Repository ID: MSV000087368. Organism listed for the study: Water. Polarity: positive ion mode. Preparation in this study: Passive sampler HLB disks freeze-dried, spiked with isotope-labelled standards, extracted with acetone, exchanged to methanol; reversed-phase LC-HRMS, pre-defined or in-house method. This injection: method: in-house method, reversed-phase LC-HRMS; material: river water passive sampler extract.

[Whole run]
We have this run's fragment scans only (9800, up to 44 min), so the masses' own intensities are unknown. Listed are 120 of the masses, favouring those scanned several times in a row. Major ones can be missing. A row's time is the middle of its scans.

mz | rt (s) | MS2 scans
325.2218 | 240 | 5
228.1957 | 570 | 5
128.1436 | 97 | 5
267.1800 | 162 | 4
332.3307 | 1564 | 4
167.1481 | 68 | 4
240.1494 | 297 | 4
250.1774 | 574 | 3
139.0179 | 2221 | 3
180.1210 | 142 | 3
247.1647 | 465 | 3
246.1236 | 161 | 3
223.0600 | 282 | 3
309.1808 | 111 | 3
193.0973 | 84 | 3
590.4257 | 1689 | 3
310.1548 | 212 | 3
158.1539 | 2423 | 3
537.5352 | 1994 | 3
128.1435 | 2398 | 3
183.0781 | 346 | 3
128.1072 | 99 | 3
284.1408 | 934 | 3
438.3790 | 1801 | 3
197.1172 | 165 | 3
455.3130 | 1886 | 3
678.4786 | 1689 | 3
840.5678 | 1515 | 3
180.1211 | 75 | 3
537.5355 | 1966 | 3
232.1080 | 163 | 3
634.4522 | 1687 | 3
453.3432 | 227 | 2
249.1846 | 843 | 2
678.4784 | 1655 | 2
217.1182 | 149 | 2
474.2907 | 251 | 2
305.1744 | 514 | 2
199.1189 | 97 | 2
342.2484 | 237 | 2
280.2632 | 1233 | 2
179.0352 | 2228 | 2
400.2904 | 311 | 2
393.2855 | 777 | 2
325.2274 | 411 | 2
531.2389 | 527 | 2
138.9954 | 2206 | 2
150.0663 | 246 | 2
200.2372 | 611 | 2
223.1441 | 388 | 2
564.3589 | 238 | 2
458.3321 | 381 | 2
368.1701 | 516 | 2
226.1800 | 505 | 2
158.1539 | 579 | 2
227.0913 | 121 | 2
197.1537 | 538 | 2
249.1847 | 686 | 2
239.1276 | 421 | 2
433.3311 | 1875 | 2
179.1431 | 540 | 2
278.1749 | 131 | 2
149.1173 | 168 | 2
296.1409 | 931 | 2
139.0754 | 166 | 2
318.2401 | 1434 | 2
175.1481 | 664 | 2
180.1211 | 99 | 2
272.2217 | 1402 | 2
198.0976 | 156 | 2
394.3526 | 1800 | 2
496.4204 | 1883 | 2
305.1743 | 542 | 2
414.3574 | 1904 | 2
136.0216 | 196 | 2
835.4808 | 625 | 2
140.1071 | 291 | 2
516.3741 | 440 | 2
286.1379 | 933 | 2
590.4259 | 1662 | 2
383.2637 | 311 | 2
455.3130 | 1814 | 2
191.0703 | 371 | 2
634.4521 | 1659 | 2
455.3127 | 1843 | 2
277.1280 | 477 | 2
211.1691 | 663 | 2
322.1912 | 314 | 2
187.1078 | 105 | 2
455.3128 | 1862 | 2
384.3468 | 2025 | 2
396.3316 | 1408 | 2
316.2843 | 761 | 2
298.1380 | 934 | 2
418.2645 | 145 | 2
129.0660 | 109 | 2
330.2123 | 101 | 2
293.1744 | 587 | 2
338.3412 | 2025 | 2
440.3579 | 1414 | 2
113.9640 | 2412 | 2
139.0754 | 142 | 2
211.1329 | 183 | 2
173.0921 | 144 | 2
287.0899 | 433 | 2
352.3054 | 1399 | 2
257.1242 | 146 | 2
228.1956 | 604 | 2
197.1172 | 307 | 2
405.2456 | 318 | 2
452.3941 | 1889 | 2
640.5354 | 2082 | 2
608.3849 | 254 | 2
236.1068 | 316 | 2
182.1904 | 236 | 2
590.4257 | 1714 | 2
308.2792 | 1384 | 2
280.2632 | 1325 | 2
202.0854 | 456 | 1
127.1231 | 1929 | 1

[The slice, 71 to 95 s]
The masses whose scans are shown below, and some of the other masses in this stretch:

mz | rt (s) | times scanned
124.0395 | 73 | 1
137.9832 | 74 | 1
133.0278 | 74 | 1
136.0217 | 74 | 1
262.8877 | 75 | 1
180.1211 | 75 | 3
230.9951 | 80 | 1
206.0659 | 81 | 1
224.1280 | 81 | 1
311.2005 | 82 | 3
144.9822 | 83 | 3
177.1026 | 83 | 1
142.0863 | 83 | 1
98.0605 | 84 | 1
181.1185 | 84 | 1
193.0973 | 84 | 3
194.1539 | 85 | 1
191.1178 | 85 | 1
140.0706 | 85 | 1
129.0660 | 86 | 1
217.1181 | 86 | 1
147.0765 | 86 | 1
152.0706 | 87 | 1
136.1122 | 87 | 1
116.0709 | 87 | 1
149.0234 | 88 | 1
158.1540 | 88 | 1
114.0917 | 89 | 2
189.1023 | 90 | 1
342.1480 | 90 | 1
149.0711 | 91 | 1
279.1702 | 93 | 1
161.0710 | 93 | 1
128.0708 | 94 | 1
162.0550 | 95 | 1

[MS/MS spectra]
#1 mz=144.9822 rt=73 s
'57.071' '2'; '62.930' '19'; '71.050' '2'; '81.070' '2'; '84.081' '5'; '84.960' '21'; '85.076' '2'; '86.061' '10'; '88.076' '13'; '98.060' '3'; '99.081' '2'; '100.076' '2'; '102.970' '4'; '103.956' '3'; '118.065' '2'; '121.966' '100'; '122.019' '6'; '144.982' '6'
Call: Reads as iron adduct ion (FeC3H7NO2+). (p = 0.97)

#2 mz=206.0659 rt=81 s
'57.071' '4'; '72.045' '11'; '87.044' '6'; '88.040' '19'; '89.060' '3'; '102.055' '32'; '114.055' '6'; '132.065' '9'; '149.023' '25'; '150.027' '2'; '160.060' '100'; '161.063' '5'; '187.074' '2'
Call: C7H12NO6+; most likely C7H11NO6 as [M+H]+. No structure assigned. (p = 0.99). Class: Carboxylic acids and derivatives.
Structure candidates for C7H11NO6 [M+H]+, most likely first: 2-[bis(carboxymethyl)amino]propanoic acid, CC(C(=O)O)N(CC(=O)O)CC(=O)O (0.18) | CC(=CN(CC(=O)O)CC(=O)O)OO (0.04) | none of these (0.78)
Fragment ions: 160.060 C6H10NO4+ (CH2O2 lost) | 132.065 C5H10NO3+ (C2H2O3 lost) | 114.055 C5H8NO2+ (C2H4O4 lost) | 102.055 C4H8NO2+ | 88.040 C3H6NO2+ | 87.044 C4H7O2+ | 72.045 C3H6NO+

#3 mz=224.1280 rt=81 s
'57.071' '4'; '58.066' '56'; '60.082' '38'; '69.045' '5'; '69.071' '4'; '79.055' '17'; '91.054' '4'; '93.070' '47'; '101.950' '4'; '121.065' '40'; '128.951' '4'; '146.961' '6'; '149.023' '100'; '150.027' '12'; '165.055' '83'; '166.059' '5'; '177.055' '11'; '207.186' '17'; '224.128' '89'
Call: Best ion formula, uncertain: C12H18NO3+. (p = 0.55).
Fragment ions: 224.128 precursor | 165.055 C9H9O3+ (C3H9N lost) | 121.065 C8H9O+ | 93.070 C7H9+ | 79.055 C6H7+ | 60.082 C3H10N+ | 58.066 C3H8N+ | 57.071 C4H9+

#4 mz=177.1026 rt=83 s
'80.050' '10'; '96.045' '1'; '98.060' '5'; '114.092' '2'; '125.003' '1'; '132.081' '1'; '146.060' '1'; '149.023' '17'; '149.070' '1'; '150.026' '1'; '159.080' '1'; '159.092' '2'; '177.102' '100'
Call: [M+H]+ of C10H12N2O, probably cotinine, CN1C(=O)CCC1c1cccnc1.

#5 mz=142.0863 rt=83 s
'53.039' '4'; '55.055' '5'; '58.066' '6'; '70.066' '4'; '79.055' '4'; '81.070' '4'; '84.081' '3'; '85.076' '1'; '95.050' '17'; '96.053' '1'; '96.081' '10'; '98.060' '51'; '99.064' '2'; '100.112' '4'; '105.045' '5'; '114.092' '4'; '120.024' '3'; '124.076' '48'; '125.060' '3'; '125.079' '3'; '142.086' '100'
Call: C7H12NO2+; most likely C7H11NO2 as [M+H]+. No structure assigned. (p = 0.75).
Fragment ions: 142.086 precursor | 125.060 C7H9O2+ (NH3 lost) | 124.076 C7H10NO+ (H2O lost) | 114.092 C6H12NO+ (CO lost) | 98.060 C5H8NO+ (C2H4O lost) | 96.081 C6H10N+ (CH2O2 lost) | 95.050 C6H7O+ (CH5NO lost) | 84.081 C5H10N+ (C2H2O2 lost) | 81.070 C6H9+ (CH3NO2 lost) | 79.055 C6H7+ (CH5NO2 lost) | 70.066 C4H8N+ (C3H4O2 lost) | 58.066 C3H8N+ (C4H4O2 lost) | 55.055 C4H7+ (C3H5NO2 lost) | 53.039 C4H5+ (C3H7NO2 lost)

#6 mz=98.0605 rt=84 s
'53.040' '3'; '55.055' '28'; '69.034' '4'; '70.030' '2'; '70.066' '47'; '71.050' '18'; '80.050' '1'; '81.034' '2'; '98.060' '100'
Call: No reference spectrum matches. Formula: undetermined. Precursor loses HCN to 71.050, CO to 70.066, HNCO to 55.055.

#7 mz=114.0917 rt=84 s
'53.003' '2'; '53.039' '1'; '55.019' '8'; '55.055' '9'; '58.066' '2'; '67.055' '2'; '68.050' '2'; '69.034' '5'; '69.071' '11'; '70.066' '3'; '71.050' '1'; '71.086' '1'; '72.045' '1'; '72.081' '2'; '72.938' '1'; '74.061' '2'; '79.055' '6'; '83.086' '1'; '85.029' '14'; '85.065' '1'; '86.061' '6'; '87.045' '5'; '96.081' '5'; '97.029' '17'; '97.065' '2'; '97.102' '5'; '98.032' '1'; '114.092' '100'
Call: C6H12NO+; most likely C6H11NO as [M+H]+. No structure assigned. (p = 0.95).
Fragment ions: 114.092 precursor | 97.065 C6H9O+ (NH3 lost) | 96.081 C6H10N+ (H2O lost) | 86.061 C4H8NO+ (C2H4 lost) | 79.055 C6H7+ (H2O + NH3 lost) | 74.061 C3H8NO+ (C3H4 lost) | 72.081 C4H10N+ (C2H2O lost) | 72.045 C3H6NO+ (C3H6 lost) | 71.086 C5H11+ (HNCO lost) | 71.050 C4H7O+ (C2H5N lost) | 70.066 C4H8N+ (C2H4O lost) | 69.071 C5H9+ (CH3NO lost) | 69.034 C4H5O+ (C2H7N lost) | 68.050 C4H6N+ (C2H6O lost) | 67.055 C5H7+ (CH5NO lost) | 58.066 C3H8N+ (C3H4O lost) | 55.055 C4H7+ (C2H5NO lost) | 55.019 C3H3O+ (C3H9N lost) | 53.003 C3HO+

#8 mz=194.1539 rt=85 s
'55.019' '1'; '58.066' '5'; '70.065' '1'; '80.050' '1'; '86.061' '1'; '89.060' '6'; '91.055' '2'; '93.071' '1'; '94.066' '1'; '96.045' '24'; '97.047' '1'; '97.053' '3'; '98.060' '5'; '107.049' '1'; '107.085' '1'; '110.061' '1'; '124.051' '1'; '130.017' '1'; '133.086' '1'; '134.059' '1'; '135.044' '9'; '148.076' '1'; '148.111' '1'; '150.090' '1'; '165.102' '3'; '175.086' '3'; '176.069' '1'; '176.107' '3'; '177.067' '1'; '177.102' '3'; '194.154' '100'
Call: Composition C12H20NO+; not identified further. A better scan would help confirm this. (p = 0.97).
Fragment ions: 194.154 precursor | 98.060 C5H8NO+ (C7H12 lost) | 96.045 C5H6NO+ (C7H14 lost) | 91.055 C7H7+ | 86.061 C4H8NO+ | 80.050 C5H6N+ | 58.066 C3H8N+

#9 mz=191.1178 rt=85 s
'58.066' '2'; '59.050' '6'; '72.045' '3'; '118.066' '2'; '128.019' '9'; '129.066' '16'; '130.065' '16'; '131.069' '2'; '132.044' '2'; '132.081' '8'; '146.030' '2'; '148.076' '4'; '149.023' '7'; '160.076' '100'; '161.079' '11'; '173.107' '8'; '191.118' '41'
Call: C11H15N2O+; most likely C11H14N2O as [M+H]+. No structure assigned. (p = 0.95). Class: Indoles and derivatives.
Structure candidates for C11H14N2O [M+H]+, most likely first: alline, CN1CCC2(O)c3ccccc3NC12 (0.38) | N-Methylserotonin, CNCCc1c[nH]c2ccc(O)cc12 (0.08) | Cytisine, O=c1cccc2n1CC1CNCC2C1 (0.07) | Norpsilocin, CNCCc1c[nH]c2cccc(O)c12 (0.03) | none of these (0.44)
Fragment ions: 191.118 precursor | 173.107 C11H13N2+ (H2O lost) | 160.076 C10H10NO+ (CH5N lost) | 148.076 C9H10NO+ (C2H5N lost) | 132.081 C9H10N+ (C2H5NO lost) | 130.065 C9H8N+ (C2H7NO lost) | 59.050 C3H7O+

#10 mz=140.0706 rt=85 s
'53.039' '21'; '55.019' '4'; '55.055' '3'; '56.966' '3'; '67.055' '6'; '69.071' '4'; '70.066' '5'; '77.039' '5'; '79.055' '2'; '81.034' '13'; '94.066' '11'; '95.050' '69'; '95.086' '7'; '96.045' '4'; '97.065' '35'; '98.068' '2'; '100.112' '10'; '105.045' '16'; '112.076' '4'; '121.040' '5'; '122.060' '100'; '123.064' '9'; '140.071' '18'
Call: C7H10NO2+; most likely C7H9NO2 as [M+H]+. No structure assigned. (p = 0.94).
Structure candidates for C7H9NO2 [M+H]+, most likely first: 4-[amino(hydroxy)methyl]phenol, NC(O)c1ccc(O)cc1 (0.14) | none of these (0.86)
Fragment ions: 140.071 precursor | 122.060 C7H8NO+ (H2O lost) | 112.076 C6H10NO+ (CO lost) | 97.065 C6H9O+ (HNCO lost) | 96.045 C5H6NO+ (C2H4O lost) | 95.050 C6H7O+ (CH3NO lost) | 94.066 C6H8N+ (CH2O2 lost) | 81.034 C5H5O+ (C2H5NO lost) | 77.039 C6H5+ (CH5NO2 lost) | 70.066 C4H8N+ (C3H2O2 lost) | 67.055 C5H7+ (C2H3NO2 lost) | 55.019 C3H3O+ (C4H7NO lost) | 53.039 C4H5+ (C3H5NO2 lost)

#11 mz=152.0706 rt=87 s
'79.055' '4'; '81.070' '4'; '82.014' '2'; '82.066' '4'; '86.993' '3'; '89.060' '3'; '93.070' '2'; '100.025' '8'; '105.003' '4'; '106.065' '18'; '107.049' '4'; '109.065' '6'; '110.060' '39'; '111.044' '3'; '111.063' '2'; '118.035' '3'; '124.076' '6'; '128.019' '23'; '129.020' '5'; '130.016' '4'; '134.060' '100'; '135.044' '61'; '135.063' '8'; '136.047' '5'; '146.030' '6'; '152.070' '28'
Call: Composition C8H10NO2+; not identified further. (p = 0.99).
Fragment ions: 152.070 precursor | 135.044 C8H7O2+ (NH3 lost) | 134.060 C8H8NO+ (H2O lost) | 124.076 C7H10NO+ (CO lost) | 110.060 C6H8NO+ (C2H2O lost) | 109.065 C7H9O+ (HNCO lost) | 107.049 C7H7O+ (CH3NO lost) | 106.065 C7H8N+ (CH2O2 lost) | 81.070 C6H9+ (C2HNO2 lost)

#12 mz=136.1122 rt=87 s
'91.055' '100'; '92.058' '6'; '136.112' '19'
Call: Composition C9H14N+; not identified further. (p = 1.00).
Fragment ions: 136.112 precursor | 91.055 C7H7+ (C2H7N lost)

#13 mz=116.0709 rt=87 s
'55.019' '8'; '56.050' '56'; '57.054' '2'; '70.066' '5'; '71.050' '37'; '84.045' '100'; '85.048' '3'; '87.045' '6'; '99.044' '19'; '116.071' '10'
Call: C5H10NO2+; most likely C5H9NO2 as [M+H]+. No structure assigned. (p = 0.95).
Structure candidates for C5H9NO2 [M+H]+, most likely first: 2-methoxy-3,4-dihydro-2H-pyrrol-5-ol, COC1CCC(O)=N1 (0.05) | methyl (E)-4-aminobut-2-enoate, COC(=O)C=CCN (0.05) | none of these (0.90)
Fragment ions: 116.071 precursor | 99.044 C5H7O2+ (NH3 lost) | 87.045 C4H7O2+ (CH3N lost) | 84.045 C4H6NO+ (CH4O lost) | 71.050 C4H7O+ (CH3NO lost) | 70.066 C4H8N+ (CH2O2 lost) | 56.050 C3H6N+ (C2H4O2 lost) | 55.019 C3H3O+ (C2H7NO lost)

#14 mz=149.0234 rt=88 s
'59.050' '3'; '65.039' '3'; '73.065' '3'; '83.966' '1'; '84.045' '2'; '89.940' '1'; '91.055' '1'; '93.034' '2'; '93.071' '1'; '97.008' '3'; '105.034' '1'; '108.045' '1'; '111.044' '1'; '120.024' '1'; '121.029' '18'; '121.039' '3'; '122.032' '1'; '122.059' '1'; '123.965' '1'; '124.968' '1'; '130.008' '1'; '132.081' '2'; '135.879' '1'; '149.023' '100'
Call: Composition C8H5O3+; not identified further. (p = 1.00).
Fragment ions: 149.023 precursor | 121.029 C7H5O2+ (CO lost) | 93.034 C6H5O+ (C2O2 lost) | 65.039 C5H5+ (C3O3 lost)

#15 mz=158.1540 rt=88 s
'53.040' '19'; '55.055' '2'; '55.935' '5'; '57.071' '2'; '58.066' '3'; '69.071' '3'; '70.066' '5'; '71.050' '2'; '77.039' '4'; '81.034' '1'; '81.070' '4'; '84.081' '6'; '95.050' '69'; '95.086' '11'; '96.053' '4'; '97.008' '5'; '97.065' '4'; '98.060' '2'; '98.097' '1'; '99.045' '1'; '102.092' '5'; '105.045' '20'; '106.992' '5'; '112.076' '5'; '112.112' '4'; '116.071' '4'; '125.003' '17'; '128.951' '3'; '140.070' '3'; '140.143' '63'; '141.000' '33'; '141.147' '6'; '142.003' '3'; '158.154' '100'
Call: Best ion formula, uncertain: C9H20NO+.

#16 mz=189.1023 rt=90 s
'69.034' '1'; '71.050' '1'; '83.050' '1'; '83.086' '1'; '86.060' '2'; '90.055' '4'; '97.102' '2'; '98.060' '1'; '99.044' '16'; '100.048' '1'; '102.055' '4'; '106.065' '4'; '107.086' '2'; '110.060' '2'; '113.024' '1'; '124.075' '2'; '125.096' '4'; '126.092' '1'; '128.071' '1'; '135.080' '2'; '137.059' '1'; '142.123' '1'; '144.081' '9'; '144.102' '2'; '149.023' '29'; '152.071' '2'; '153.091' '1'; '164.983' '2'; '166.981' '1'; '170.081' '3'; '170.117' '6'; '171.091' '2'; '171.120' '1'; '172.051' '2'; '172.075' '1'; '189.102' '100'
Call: Best ion formula, uncertain: C11H13N2O+. This spectrum alone may not be enough to confirm it.

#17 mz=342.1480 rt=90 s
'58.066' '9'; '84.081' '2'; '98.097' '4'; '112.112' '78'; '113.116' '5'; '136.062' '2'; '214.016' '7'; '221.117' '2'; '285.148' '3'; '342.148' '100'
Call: [M+H]+ of Sulpiride (C15H23N3O4S); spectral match. CCN1CCCC1CN=C(O)c1cc(S(N)(=O)=O)ccc1OC. Class: Benzenoids > Benzene and substituted derivatives.
Fragment ions: 342.148 precursor | 214.016 C8H8NO4S+ | 112.112 C7H14N+ from *CC1CCCN1CC | 98.097 C6H12N+ from *C1CCCN1CC | 84.081 C5H10N+ | 58.066 C3H8N+

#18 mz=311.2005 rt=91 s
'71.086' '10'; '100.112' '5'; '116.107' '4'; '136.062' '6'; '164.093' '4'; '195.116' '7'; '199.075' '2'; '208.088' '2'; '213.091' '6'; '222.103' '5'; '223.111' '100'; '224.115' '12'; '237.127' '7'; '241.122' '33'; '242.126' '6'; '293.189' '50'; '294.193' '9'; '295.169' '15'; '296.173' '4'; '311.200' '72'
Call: Composition C21H27O2+; not identified further. (p = 1.00). Class: Benzopyrans.
Fragment ions: 311.200 precursor | 295.169 C20H23O2+ (CH4 lost) | 241.122 C16H17O2+ (C5H10 lost) | 237.127 C17H17O+ (C4H10O lost) | 223.111 C16H15O+ (C5H12O lost) | 213.091 C14H13O2+ (C7H14 lost) | 195.116 C15H15+ | 71.086 C5H11+

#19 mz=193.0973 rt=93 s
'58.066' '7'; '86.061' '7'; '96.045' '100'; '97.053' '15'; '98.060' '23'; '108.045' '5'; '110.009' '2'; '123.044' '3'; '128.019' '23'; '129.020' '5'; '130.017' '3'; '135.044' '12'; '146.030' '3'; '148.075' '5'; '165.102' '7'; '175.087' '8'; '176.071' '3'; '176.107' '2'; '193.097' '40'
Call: Best ion formula, uncertain: C10H13N2O2+. (p = 0.80).
Fragment ions: 193.097 precursor | 175.087 C10H11N2O+ (H2O lost) | 165.102 C9H13N2O+ (CO lost) | 148.075 C9H10NO+ (CH3NO lost) | 135.044 C8H7O2+ (C2H6N2 lost) | 108.045 C6H6NO+ (C4H7NO lost) | 98.060 C5H8NO+ (C5H5NO lost) | 96.045 C5H6NO+ (C5H7NO lost) | 86.061 C4H8NO+ | 58.066 C3H8N+

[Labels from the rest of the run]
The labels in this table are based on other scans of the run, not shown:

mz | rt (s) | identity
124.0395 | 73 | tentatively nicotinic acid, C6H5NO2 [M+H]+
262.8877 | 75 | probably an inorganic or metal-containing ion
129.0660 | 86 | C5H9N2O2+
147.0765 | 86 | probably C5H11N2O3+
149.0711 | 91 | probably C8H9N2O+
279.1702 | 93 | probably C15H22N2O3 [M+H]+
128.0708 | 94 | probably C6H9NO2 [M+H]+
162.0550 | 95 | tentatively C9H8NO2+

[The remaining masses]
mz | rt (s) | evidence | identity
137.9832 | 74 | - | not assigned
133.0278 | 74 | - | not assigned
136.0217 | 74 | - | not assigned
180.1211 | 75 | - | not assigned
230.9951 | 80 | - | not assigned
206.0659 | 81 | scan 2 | probably C7H11NO6 [M+H]+
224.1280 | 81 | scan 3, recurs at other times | tentatively C12H18NO3+ (perhaps background, or a peak's tail)
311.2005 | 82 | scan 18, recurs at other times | C21H27O2+ (perhaps background, or a peak's tail)
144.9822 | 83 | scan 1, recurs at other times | probably an iron adduct ion (perhaps background, or a peak's tail)
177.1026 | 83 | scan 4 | likely cotinine, C10H12N2O [M+H]+
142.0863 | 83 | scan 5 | probably C7H11NO2 [M+H]+
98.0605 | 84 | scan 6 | not assigned
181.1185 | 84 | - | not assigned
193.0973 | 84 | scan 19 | tentatively C10H13N2O2+
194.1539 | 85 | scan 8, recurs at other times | probably C12H20NO+ (perhaps background, or a peak's tail)
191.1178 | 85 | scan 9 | probably C11H14N2O [M+H]+
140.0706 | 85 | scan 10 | probably C7H9NO2 [M+H]+
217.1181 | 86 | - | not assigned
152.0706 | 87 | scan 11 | C8H10NO2+
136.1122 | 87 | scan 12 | C9H14N+
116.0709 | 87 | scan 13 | probably C5H9NO2 [M+H]+
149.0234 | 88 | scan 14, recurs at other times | C8H5O3+ (perhaps background, or a peak's tail)
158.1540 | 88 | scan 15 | tentatively C9H20NO+
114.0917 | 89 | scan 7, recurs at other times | probably C6H11NO [M+H]+ (perhaps background, or a peak's tail)
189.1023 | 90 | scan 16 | tentatively C11H13N2O+
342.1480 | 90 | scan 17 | putatively Sulpiride, C15H23N3O4S [M+H]+
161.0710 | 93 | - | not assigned